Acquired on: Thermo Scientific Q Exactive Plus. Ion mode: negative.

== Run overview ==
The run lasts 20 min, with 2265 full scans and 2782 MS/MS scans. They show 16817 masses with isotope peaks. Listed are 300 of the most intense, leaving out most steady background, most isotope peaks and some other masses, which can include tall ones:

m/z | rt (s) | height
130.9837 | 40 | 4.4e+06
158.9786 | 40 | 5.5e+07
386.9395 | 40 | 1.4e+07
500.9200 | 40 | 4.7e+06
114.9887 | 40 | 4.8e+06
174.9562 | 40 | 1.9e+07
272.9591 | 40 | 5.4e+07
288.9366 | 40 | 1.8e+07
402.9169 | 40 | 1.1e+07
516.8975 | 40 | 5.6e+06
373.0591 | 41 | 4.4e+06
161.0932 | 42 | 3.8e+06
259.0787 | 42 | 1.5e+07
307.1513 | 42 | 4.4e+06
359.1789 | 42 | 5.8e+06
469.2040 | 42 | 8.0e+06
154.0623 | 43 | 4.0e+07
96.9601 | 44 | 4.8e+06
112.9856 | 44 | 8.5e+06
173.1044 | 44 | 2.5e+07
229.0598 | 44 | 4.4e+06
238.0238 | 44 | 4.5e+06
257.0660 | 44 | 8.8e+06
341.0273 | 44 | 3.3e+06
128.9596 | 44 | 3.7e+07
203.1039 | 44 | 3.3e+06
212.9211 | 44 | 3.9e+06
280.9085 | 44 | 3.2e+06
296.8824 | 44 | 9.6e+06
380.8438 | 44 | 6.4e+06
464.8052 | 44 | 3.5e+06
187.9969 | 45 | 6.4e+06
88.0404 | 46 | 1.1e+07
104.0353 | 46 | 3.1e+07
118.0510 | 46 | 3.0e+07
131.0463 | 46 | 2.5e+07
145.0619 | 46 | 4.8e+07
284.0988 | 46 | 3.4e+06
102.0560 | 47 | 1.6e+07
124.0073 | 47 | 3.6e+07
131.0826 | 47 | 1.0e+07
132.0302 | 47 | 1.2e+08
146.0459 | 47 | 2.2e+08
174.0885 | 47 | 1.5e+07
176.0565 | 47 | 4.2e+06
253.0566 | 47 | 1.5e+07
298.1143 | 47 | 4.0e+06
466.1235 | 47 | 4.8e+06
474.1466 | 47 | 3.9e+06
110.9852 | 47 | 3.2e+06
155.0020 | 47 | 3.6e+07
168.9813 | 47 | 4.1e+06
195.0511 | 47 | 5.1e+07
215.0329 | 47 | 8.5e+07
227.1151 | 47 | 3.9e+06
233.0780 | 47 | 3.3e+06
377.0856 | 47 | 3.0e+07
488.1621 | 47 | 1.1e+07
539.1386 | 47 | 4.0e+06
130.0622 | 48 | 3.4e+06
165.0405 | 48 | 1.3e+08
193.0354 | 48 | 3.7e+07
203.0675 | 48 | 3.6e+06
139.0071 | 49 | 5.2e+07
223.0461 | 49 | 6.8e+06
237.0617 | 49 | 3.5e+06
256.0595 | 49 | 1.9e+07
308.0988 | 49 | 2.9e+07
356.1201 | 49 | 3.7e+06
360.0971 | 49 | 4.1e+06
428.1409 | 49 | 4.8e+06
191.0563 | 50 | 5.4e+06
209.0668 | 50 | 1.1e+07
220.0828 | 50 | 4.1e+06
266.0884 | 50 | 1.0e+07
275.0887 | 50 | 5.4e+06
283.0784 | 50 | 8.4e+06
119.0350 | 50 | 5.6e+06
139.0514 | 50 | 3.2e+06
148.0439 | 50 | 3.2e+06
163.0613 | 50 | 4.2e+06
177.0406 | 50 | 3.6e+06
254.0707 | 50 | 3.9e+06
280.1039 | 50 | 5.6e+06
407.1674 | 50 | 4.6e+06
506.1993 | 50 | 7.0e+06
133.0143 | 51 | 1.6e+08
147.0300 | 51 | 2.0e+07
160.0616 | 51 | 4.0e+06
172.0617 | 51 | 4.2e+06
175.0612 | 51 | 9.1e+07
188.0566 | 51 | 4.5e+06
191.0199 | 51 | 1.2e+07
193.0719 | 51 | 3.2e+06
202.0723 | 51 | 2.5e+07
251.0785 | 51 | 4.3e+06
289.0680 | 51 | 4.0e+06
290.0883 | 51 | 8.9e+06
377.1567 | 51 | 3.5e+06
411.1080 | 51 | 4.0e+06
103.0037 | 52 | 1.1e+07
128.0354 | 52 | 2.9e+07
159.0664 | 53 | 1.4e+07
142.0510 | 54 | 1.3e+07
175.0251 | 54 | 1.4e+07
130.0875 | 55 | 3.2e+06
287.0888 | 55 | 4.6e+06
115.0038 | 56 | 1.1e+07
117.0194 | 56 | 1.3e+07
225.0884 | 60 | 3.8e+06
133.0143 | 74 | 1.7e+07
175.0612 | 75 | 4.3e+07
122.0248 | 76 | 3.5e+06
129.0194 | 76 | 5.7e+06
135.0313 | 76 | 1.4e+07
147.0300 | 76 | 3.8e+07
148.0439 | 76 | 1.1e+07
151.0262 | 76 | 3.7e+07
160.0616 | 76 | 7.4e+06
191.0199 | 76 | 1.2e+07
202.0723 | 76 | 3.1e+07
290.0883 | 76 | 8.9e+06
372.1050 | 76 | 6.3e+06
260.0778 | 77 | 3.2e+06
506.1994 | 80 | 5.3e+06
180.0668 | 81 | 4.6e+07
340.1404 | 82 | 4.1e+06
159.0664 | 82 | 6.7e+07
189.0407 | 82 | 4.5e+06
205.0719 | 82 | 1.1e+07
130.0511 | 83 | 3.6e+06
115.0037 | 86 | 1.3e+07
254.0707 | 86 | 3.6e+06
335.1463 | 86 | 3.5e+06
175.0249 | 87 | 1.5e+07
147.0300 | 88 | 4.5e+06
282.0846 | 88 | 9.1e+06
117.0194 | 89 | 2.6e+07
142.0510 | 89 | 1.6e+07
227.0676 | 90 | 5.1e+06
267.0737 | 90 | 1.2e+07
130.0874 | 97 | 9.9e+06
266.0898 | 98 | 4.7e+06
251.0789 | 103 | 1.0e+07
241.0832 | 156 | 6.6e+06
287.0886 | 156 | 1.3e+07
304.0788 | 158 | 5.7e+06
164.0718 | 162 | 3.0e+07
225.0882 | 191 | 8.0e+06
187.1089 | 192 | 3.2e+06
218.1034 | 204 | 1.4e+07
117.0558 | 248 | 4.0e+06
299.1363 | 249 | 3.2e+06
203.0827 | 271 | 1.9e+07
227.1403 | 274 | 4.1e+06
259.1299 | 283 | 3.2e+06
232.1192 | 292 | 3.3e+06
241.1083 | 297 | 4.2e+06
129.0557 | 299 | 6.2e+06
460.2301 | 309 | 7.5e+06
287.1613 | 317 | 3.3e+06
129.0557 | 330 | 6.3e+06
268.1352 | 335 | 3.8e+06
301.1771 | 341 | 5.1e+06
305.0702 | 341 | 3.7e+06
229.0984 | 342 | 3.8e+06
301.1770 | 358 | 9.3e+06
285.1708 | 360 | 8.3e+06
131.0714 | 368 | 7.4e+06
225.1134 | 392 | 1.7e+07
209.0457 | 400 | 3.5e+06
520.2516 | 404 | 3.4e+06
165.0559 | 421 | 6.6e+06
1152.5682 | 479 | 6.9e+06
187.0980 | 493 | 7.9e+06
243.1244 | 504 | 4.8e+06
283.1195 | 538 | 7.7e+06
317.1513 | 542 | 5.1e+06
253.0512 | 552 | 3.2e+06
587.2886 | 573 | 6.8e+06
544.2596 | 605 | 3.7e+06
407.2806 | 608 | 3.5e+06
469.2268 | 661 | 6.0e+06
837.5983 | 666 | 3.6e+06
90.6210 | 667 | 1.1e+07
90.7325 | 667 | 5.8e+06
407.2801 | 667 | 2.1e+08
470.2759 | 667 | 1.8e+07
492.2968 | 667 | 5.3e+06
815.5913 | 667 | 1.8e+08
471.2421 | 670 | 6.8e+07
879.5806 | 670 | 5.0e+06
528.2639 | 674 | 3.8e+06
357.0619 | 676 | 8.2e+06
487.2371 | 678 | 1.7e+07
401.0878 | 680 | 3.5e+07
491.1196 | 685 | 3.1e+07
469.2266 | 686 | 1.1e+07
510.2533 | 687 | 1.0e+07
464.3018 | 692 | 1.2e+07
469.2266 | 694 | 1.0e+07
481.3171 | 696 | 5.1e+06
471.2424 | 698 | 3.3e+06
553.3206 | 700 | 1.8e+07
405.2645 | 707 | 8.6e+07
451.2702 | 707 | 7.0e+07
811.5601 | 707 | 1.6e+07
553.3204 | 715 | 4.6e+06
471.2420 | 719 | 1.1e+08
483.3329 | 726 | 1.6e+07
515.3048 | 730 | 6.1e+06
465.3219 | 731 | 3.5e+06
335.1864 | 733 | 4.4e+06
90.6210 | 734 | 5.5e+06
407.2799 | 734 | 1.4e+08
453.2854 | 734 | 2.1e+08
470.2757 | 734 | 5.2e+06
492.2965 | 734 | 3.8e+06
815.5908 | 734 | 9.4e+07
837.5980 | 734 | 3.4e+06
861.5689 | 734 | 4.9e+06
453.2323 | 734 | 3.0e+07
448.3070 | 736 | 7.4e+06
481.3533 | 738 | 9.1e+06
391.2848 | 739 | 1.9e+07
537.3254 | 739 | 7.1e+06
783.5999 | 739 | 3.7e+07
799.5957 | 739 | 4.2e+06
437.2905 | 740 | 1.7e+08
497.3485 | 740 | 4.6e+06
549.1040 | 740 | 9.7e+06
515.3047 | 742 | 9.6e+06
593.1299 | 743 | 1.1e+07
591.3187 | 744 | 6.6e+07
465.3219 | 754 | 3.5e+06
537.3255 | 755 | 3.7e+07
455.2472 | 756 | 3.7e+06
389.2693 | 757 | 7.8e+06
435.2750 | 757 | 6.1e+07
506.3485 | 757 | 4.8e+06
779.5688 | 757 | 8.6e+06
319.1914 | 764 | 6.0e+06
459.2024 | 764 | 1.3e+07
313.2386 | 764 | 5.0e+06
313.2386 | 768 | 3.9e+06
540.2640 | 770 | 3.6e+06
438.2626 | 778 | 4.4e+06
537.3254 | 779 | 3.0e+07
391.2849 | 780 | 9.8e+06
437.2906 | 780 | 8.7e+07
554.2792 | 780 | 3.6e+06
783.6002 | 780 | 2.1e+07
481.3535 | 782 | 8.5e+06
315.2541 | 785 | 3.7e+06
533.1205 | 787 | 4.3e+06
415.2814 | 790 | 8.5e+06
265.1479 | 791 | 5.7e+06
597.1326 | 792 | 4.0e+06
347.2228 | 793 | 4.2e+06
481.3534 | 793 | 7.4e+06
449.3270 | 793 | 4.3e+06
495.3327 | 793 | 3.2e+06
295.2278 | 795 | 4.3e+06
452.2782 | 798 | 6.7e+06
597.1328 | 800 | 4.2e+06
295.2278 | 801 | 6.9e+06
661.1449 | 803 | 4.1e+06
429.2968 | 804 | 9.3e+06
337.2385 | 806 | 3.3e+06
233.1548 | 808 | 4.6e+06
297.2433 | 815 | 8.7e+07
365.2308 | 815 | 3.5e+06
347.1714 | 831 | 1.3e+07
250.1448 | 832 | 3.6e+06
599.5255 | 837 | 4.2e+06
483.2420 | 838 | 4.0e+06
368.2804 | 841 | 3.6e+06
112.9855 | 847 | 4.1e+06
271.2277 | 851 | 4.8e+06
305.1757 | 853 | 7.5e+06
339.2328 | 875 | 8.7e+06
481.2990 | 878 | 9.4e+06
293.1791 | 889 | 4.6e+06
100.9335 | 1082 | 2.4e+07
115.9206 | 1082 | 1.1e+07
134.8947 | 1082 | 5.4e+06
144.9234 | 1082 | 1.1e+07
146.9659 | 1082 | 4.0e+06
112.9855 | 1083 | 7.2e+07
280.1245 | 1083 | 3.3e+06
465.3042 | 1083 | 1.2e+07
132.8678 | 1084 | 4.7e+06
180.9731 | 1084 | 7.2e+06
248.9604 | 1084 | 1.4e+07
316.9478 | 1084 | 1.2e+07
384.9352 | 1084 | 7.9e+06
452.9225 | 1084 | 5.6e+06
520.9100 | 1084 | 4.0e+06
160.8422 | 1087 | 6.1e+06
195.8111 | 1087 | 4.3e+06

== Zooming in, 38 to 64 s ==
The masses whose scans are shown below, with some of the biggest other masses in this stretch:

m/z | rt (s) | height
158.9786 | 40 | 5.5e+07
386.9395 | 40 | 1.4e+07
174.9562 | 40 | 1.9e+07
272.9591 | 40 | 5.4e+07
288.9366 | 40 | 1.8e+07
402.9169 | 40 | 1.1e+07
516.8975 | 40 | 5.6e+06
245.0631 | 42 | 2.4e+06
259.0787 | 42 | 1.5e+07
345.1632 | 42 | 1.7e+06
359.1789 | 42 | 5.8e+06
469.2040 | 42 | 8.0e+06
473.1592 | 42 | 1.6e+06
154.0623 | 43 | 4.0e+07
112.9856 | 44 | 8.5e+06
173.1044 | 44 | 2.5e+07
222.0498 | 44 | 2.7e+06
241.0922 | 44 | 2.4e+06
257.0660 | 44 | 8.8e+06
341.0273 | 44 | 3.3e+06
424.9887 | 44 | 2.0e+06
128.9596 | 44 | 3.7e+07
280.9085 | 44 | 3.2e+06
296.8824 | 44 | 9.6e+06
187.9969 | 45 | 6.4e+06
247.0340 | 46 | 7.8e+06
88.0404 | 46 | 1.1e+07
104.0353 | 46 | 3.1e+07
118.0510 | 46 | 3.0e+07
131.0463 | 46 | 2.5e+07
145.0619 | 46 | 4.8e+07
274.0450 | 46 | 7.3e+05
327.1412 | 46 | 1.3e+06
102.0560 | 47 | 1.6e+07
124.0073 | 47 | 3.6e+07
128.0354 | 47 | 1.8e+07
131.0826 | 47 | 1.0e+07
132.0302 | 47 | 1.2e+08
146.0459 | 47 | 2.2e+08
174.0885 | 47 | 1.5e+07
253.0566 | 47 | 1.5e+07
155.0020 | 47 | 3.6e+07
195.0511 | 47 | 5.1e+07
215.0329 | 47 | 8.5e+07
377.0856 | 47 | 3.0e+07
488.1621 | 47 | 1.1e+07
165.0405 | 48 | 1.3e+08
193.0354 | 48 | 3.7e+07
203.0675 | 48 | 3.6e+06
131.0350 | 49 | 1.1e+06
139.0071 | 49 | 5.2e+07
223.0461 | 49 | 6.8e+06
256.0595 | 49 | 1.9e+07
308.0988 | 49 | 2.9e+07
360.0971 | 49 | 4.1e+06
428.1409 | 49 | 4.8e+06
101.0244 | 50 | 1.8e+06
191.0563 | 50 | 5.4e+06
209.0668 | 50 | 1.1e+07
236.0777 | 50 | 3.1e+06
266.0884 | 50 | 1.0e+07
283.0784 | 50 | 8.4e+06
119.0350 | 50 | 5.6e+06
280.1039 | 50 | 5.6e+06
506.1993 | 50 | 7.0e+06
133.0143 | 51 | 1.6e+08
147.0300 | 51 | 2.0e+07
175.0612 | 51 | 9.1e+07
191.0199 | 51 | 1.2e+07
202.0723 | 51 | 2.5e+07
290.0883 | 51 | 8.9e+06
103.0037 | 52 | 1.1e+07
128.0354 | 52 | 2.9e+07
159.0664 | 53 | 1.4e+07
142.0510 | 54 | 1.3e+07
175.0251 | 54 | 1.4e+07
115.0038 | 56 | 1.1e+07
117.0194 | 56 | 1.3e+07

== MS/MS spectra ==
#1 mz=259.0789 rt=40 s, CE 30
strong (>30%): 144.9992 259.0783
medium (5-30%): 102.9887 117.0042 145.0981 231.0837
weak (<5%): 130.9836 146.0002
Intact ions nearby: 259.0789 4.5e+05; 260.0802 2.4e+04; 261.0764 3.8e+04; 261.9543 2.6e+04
Neutral losses: CO to 231.0837.

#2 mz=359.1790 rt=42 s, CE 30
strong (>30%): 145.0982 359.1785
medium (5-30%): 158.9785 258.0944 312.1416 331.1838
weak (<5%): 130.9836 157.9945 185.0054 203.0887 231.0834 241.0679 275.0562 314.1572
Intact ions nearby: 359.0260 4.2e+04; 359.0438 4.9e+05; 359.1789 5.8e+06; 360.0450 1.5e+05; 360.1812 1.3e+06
Neutral losses: CO to 331.1838.

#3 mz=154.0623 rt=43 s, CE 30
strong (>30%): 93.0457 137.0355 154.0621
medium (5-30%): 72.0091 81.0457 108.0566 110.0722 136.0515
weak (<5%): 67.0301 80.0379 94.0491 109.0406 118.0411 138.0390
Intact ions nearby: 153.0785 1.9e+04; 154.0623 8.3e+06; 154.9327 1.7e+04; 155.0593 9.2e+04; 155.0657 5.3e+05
[M-H]- of histidine (C6H9N3O2); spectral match. NC(Cc1c[nH]cn1)C(=O)O. (Organic acids and derivatives / Carboxylic acids and derivatives).
Annotated peaks:
67.0301 C3H3N2- (loss of C3H5NO2)
72.0091 C2H2NO2- (loss of C4H6N2)
81.0457 C4H5N2- (piece *Cc1c[nH]cn1)
93.0457 C5H5N2- (loss of CH3NO2)
108.0566 C5H6N3- (loss of CH2O2)
109.0406 C5H5N2O- (loss of CH3NO)
110.0722 C5H8N3- (loss of CO2)
118.0411 C6H4N3- (loss of 2 H2O)
136.0515 C6H6N3O- (loss of H2O)
137.0355 C6H5N2O2- (loss of NH3)
154.0621 C6H8N3O2- (precursor)

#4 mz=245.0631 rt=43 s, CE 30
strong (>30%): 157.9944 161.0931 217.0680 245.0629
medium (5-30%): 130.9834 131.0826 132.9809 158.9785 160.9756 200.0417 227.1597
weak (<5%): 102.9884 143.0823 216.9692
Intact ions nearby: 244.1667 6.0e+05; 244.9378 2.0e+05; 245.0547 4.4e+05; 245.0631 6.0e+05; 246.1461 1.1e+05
Neutral losses: CO to 217.0680. The spectrum may be mixed.

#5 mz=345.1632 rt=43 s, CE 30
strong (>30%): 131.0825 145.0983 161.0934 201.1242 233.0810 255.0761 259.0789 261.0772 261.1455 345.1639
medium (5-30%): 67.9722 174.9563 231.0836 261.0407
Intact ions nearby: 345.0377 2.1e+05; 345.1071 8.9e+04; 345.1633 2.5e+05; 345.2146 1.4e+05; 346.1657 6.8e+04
Unassigned. The spectrum may be mixed.

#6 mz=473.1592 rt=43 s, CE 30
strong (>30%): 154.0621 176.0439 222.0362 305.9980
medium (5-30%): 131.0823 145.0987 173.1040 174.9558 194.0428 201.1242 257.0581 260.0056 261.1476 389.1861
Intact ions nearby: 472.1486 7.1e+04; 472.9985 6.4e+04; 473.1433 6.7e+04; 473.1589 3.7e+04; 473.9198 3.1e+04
Unassigned. The spectrum may be mixed.

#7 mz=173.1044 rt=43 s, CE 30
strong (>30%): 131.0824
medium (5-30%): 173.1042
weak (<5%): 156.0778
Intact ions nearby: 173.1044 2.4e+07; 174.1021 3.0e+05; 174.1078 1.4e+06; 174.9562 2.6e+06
[M-H]- of C6H14N4O2: Arginine, NC(N)=NCCCC(N)C(=O)O. Class: Carboxylic acids and derivatives.
Annotated peaks:
131.0824 C5H11N2O2- (loss of CH2N2)
156.0778 C6H10N3O2- (loss of NH3)
173.1042 C6H13N4O2- (precursor)
Possible structures for C6H14N4O2 [M-H]- (probability):
Arginine, NC(N)=NCCCC(N)C(=O)O (92%)
none of these (8%)

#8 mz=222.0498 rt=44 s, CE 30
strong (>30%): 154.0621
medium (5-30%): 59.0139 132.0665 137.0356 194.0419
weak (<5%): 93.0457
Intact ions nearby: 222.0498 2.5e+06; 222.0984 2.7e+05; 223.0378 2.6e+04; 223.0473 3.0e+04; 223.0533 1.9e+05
Appears at about the same time as scan 3, and the two masses fit one molecule, C6H9N3O2, as [M-H]- there and [M-H+HCOONa]- here. Likely histidine, NC(Cc1c[nH]cn1)C(=O)O (C6H9N3O2, [M-H+HCOONa]-). Class: Carboxylic acids and derivatives. Another ion of the same compound would help confirm this.
Annotated peaks:
59.0139 C2H3O2- acetate or sugar cross-ring ion
93.0457 C5H5N2-
137.0356 C6H5N2O2- (piece *C(Cc1c[nH]cn1)C(=O)O)
154.0621 C6H8N3O2- (loss of CHNaO2)

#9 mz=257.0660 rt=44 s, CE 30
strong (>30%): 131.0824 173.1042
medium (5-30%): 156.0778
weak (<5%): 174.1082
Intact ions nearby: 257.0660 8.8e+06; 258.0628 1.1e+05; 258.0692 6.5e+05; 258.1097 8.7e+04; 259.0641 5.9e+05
Not annotated.

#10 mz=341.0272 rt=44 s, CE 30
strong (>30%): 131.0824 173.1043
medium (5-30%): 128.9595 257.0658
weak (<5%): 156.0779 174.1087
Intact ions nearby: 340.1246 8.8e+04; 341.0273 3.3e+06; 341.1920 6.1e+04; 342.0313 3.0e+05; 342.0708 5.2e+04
No confident match or formula.

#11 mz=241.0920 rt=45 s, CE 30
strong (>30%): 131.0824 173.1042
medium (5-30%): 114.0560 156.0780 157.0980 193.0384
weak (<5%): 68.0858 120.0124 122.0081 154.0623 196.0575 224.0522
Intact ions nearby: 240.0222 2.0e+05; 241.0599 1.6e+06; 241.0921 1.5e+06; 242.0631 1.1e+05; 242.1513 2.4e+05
Comes out with scan 7, and the two masses fit one molecule, C6H14N4O2, as [M-H]- there and [M-H+HCOONa]- here. Likely Arginine, NC(N)=NCCCC(N)C(=O)O (C6H14N4O2, [M-H+HCOONa]-). Class: Carboxylic acids and derivatives. Another ion of the same compound would help confirm this. The spectrum may be mixed.
Annotated peaks:
114.0560 C5H8NO2- (piece *CCCC(N)C(=O)O)
131.0824 C5H11N2O2-
156.0780 C6H10N3O2- (loss of CH4NNaO2)
157.0980 C7H13N2O2- (loss of HN2NaO2)
173.1042 C6H13N4O2- (loss of CHNaO2)

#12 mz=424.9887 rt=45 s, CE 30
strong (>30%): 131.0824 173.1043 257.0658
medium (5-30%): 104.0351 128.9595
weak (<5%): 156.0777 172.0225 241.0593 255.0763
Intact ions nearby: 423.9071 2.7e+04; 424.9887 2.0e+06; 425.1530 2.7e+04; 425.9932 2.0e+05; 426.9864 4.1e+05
Unknown.

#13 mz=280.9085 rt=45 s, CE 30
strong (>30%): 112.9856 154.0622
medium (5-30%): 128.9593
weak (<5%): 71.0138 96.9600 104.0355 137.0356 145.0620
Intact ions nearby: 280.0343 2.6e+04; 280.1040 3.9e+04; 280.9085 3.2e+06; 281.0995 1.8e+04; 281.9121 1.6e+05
Probably not a sample metabolite as such: salt cluster ion, C4H2O6F3K2-.

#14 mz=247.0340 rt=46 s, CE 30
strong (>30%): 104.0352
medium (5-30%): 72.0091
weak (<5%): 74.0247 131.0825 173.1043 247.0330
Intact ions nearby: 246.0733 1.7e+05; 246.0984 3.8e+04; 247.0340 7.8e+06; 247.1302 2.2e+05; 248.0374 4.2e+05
Ranked ion formulas (unconfirmed): C4H12N2O8P-, score 0.16.

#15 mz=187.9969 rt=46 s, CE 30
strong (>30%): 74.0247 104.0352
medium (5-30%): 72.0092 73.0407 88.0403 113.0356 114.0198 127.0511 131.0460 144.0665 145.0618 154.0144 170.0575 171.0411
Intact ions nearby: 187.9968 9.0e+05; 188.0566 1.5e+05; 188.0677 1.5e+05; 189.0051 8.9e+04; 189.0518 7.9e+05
No annotation.

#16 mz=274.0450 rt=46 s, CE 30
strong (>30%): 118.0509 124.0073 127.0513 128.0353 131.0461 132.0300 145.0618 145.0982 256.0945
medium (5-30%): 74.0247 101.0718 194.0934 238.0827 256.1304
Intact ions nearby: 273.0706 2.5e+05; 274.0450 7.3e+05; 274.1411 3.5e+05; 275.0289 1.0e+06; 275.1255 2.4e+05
No annotation.

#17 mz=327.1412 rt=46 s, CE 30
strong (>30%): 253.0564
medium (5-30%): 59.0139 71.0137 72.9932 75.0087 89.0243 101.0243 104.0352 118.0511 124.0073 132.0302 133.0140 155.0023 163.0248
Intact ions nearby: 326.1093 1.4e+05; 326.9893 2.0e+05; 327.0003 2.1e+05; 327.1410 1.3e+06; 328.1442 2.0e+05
Unknown.

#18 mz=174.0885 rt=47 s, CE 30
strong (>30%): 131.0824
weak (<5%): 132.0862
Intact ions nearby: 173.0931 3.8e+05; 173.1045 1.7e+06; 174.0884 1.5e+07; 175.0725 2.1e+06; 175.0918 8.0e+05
Likely Citrulline, NC(=O)NCCCC(N)C(=O)O (C6H13N3O3, [M-H]-). Class: Carboxylic acids and derivatives.
Annotated peaks:
131.0824 C5H11N2O2- (loss of HNCO)
Possible structures for C6H13N3O3 [M-H]- (probability):
Citrulline, NC(=O)NCCCC(N)C(=O)O (75%)
none of these (25%)

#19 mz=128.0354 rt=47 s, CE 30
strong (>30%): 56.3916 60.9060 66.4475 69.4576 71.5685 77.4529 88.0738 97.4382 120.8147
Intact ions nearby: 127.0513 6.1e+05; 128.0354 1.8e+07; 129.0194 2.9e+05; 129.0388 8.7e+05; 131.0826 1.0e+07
Composition C5H6NO3-; not identified further. Another ion of the same compound would help confirm this. Some main peaks are unassigned, so the spectrum may be mixed.

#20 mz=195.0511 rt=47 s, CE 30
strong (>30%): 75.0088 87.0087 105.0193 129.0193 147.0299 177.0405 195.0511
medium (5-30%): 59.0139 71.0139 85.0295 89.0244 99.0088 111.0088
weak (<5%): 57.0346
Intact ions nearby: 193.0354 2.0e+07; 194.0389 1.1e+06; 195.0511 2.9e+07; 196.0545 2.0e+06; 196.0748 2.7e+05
[M-H]- of C6H12O7; probably Gluconic acid, O=C(O)C(O)C(O)C(O)C(O)CO or a near isomer. Class: Organooxygen compounds.
Annotated peaks:
57.0346 C3H5O-
59.0139 C2H3O2-
71.0139 C3H3O2-
75.0088 C2H3O3-
85.0295 C4H5O2-
87.0087 C3H3O3-
89.0244 C3H5O3-
99.0088 C4H3O3-
105.0193 C3H5O4- (loss of C3H6O3)
111.0088 C5H3O3-
129.0193 C5H5O4-
147.0299 C5H7O5- (loss of CH4O2)
177.0405 C6H9O6- (loss of H2O)
195.0511 C6H11O7- (precursor)

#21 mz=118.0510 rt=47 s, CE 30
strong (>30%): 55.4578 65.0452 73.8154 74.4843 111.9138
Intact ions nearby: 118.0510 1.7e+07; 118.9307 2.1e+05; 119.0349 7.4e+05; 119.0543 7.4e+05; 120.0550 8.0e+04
Composition C4H8NO3-; not identified further. A better scan would help confirm this. Some main peaks are unassigned, so the spectrum may be mixed.

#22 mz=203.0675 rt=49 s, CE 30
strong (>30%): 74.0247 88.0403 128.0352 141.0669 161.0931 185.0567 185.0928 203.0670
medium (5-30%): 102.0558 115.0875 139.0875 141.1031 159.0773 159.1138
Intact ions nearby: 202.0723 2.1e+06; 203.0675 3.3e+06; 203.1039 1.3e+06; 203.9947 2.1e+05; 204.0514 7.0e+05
[M-H]- of C7H12N2O5; probably glycyl-glutamate, NCC(=O)NC(CCC(=O)O)C(=O)O or a near isomer. Class: Carboxylic acids and derivatives.
Annotated peaks:
74.0247 C2H4NO2-
88.0403 C3H6NO2-
102.0558 C4H8NO2-
115.0875 C5H11N2O- (loss of C2O4)
128.0352 C5H6NO3- (loss of C2H5NO2)
141.0669 C6H9N2O2- (loss of CH2O3)
159.0773 C6H11N2O3- (loss of CO2)
185.0567 C7H9N2O4- (loss of H2O)
203.0670 C7H11N2O5- (precursor)

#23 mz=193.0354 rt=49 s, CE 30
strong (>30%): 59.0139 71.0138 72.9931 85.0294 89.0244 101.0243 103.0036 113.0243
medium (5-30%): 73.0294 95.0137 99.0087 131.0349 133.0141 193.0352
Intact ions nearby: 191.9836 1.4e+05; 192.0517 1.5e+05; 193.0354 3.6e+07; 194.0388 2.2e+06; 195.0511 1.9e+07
Tentatively 2,3,4,5-tetrahydroxy-6-oxohexanoic acid, O=CC(O)C(O)C(O)C(O)C(=O)O or a related isomer (C6H10O7, [M-H]-). Class: Organooxygen compounds.
Annotated peaks:
59.0139 C2H3O2-
71.0138 C3H3O2-
72.9931 C2HO3-
73.0294 C3H5O2-
85.0294 C4H5O2-
89.0244 C3H5O3-
95.0137 C5H3O2-
99.0087 C4H3O3- (loss of C2H6O4)
101.0243 C4H5O3- (loss of C2H4O4)
103.0036 C3H3O4- (loss of C3H6O3)
113.0243 C5H5O3- (loss of CH4O4)
131.0349 C5H7O4- (loss of CH2O3)
133.0141 C4H5O5- (loss of C2H4O2)
193.0352 C6H9O7- (precursor)

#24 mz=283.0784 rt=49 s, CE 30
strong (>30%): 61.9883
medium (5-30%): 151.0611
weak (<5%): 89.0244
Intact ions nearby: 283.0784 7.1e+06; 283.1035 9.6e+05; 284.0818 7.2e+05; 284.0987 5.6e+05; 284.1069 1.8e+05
Ion formula probably C8H15N2O9-. A better scan would help confirm this.
Annotated peaks:
151.0611 C5H11O5-

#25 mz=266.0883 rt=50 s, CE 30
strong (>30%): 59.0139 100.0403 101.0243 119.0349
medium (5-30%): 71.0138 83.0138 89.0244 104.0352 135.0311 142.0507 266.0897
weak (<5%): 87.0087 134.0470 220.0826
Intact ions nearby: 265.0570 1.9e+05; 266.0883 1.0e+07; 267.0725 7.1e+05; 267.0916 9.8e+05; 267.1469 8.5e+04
[M+HCOO]-, C8H15NO6, CC(O)=NC1C(O)OC(CO)C(O)C1O, N-acetylglucosamine [level 2] Alternative with the same formula: N-Acetyl-D-Mannosamine (CC(O)=NC(C=O)C(O)C(O)C(O)CO). Class: Organic oxygen compounds > Organooxygen compounds.
Annotated peaks:
59.0139 C2H3O2-
71.0138 C3H3O2-
83.0138 C4H3O2-
89.0244 C3H5O3-
100.0403 C4H6NO2-
101.0243 C4H5O3-
119.0349 C4H7O4-
142.0507 C6H8NO3-
266.0897 C9H16NO8- (precursor)

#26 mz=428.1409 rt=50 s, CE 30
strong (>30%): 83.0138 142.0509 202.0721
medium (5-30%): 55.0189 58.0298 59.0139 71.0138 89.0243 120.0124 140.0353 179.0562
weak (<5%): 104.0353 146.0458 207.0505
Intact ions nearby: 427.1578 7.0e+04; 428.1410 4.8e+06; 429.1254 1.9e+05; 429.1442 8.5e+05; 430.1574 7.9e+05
Tentatively Glycan Lacto-N-biose, CC(=O)NC1C(O)OC(CO)C(O)C1OC1OC(CO)C(O)C(O)C1O or a related isomer (C14H25NO11, [M+HCOO]-). Class: Organooxygen compounds.
Annotated peaks:
55.0189 C3H3O-
58.0298 C2H4NO-
59.0139 C2H3O2-
71.0138 C3H3O2-
83.0138 C4H3O2-
89.0243 C3H5O3-
140.0353 C6H6NO3-
142.0509 C6H8NO3-
179.0562 C6H11O6-
202.0721 C8H12NO5-

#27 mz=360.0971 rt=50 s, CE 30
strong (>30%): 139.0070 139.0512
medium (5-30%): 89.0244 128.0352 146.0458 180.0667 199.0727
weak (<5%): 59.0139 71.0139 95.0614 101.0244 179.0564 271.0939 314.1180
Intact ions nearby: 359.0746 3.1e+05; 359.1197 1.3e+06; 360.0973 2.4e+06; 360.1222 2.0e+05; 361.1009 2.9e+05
Ranked ion formulas (unconfirmed): C13H19N3O7P-, score 0.49.

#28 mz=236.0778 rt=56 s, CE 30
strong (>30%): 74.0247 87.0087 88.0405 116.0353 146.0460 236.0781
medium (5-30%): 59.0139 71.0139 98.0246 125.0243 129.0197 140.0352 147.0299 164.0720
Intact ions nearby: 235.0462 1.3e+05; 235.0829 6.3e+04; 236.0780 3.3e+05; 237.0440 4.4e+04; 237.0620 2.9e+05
Composition C8H14NO7-; not identified further.
Annotated peaks:
59.0139 C2H3O2-
71.0139 C3H3O2-
74.0247 C2H4NO2-
87.0087 C3H3O3-
88.0405 C3H6NO2-
98.0246 C4H4NO2-
116.0353 C4H6NO3-
125.0243 C6H5O3-
129.0197 C5H5O4-
140.0352 C6H6NO3-
146.0460 C5H8NO4- (loss of C3H6O3)
147.0299 C5H7O5- (loss of C3H7NO2)
236.0781 C8H14NO7- (precursor)

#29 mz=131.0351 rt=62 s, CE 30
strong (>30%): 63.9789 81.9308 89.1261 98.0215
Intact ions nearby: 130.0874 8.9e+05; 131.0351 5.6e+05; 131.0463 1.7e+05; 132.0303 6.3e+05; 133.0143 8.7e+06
This mass peaks at the same time as that of scan 23, which has this ion among its fragments, so it may be a piece broken off in the ion source. From this scan alone: Composition C5H7O4-; not identified further. Some main peaks are unassigned, so the spectrum may be mixed.

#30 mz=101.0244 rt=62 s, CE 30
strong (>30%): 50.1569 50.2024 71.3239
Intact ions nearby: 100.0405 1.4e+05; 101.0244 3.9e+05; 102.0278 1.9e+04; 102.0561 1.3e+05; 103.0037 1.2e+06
Composition C4H5O3-; not identified further. A better scan would help confirm this. Some main peaks are unassigned, so the spectrum may be mixed.

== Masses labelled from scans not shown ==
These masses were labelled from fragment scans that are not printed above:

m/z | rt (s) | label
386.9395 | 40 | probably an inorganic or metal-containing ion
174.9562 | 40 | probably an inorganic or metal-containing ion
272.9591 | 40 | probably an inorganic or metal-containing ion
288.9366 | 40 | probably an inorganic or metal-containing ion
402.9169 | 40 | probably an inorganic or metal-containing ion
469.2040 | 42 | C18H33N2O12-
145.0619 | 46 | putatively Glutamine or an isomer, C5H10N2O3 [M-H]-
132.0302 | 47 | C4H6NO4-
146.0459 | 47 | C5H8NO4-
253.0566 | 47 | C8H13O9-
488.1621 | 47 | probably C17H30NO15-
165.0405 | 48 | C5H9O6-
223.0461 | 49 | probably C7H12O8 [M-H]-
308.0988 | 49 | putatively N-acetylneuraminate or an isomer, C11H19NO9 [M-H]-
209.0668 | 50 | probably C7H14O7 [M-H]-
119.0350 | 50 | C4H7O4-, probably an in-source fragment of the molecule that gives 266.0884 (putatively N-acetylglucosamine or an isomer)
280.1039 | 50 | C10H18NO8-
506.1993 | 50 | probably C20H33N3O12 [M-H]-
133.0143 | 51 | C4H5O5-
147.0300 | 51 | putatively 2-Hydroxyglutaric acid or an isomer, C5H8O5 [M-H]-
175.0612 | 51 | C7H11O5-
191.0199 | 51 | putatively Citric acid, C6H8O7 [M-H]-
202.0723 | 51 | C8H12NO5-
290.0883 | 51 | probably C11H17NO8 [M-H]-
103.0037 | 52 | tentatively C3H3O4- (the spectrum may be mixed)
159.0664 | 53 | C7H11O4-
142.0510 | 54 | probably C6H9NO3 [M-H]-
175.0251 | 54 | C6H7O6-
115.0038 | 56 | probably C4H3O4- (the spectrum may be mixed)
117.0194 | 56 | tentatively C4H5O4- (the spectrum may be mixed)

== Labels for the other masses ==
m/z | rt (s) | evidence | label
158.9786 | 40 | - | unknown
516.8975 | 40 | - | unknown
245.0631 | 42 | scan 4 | unknown
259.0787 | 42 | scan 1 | unknown
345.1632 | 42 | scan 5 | unknown
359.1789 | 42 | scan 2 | unknown
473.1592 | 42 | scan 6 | unknown
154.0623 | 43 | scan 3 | putatively histidine, C6H9N3O2 [M-H]-
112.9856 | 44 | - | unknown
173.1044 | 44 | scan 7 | Arginine, C6H14N4O2 [M-H]-
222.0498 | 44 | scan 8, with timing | probably [M-H+HCOONa]- of the molecule that gives 154.0623 (putatively histidine)
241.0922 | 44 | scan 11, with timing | probably [M-H+HCOONa]- of the molecule that gives 173.1044 (Arginine)
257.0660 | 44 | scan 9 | unknown
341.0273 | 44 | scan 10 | unknown
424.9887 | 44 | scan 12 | unknown
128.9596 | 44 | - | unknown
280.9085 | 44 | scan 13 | probably a salt cluster ion
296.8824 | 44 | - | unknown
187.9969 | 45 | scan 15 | unknown
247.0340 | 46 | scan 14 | unknown
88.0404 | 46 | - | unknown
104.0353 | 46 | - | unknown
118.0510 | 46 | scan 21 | probably C4H8NO3- (the spectrum may be mixed)
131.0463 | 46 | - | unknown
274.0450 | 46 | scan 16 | unknown
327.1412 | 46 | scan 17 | unknown
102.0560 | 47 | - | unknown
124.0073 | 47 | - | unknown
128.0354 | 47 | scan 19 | probably C5H6NO3- (the spectrum may be mixed)
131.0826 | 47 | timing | probably an in-source fragment of the molecule that gives 174.0885 (likely Citrulline)
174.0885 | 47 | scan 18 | likely Citrulline, C6H13N3O3 [M-H]-
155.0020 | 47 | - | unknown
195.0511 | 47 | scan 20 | likely Gluconic acid or an isomer, C6H12O7 [M-H]-
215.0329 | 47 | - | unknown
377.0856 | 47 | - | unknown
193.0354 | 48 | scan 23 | tentatively 2,3,4,5-tetrahydroxy-6-oxohexanoic acid or an isomer, C6H10O7 [M-H]-
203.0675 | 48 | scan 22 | likely glycyl-glutamate or an isomer, C7H12N2O5 [M-H]-
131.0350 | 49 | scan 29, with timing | C5H7O4-, probably an in-source fragment of the molecule that gives 193.0354 (tentatively 2,3,4,5-tetrahydroxy-6-oxohexanoic acid or an isomer)
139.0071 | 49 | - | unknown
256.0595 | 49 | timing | probably [M+Cl]- of the molecule that gives 266.0884 (putatively N-acetylglucosamine or an isomer)
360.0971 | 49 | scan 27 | unknown
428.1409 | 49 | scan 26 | tentatively Glycan Lacto-N-biose or an isomer, C14H25NO11 [M+HCOO]-
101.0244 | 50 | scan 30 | probably C4H5O3- (the spectrum may be mixed)
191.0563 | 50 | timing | probably [M-H-H2O]- of the molecule that gives 209.0668 (C7H14O7)
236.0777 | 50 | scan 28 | C8H14NO7-
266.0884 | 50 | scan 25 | putatively N-acetylglucosamine or an isomer, C8H15NO6 [M+HCOO]-
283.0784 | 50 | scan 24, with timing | probably [M+NO3]- of the molecule that gives 266.0884 (putatively N-acetylglucosamine or an isomer)
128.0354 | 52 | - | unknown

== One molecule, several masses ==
- At 43 s, 2 masses probably come from one molecule, putatively histidine (C6H9N3O2): 154.0623 [M-H]- and 222.0498 [M-H+HCOONa]-.
- At 44 s, 2 masses probably come from one molecule, Arginine (C6H14N4O2): 173.1044 [M-H]- and 241.0922 [M-H+HCOONa]-.
- At 47 s, 2 masses probably come from one molecule, likely Citrulline (C6H13N3O3): 174.0885 [M-H]- and 131.0826 fragment.
- At 48 s, 2 masses probably come from one molecule, tentatively 2,3,4,5-tetrahydroxy-6-oxohexanoic acid or an isomer (C6H10O7): 193.0354 [M-H]- and 131.0350 fragment.
- At 50 s, 4 masses probably come from one molecule, putatively N-acetylglucosamine or an isomer (C8H15NO6): 266.0884 [M+HCOO]-, 256.0595 [M+Cl]-, 283.0784 [M+NO3]- and 119.0350 fragment.
- At 50 s, 2 masses probably come from one molecule, C7H14O7: 209.0668 [M-H]- and 191.0563 [M-H-H2O]-.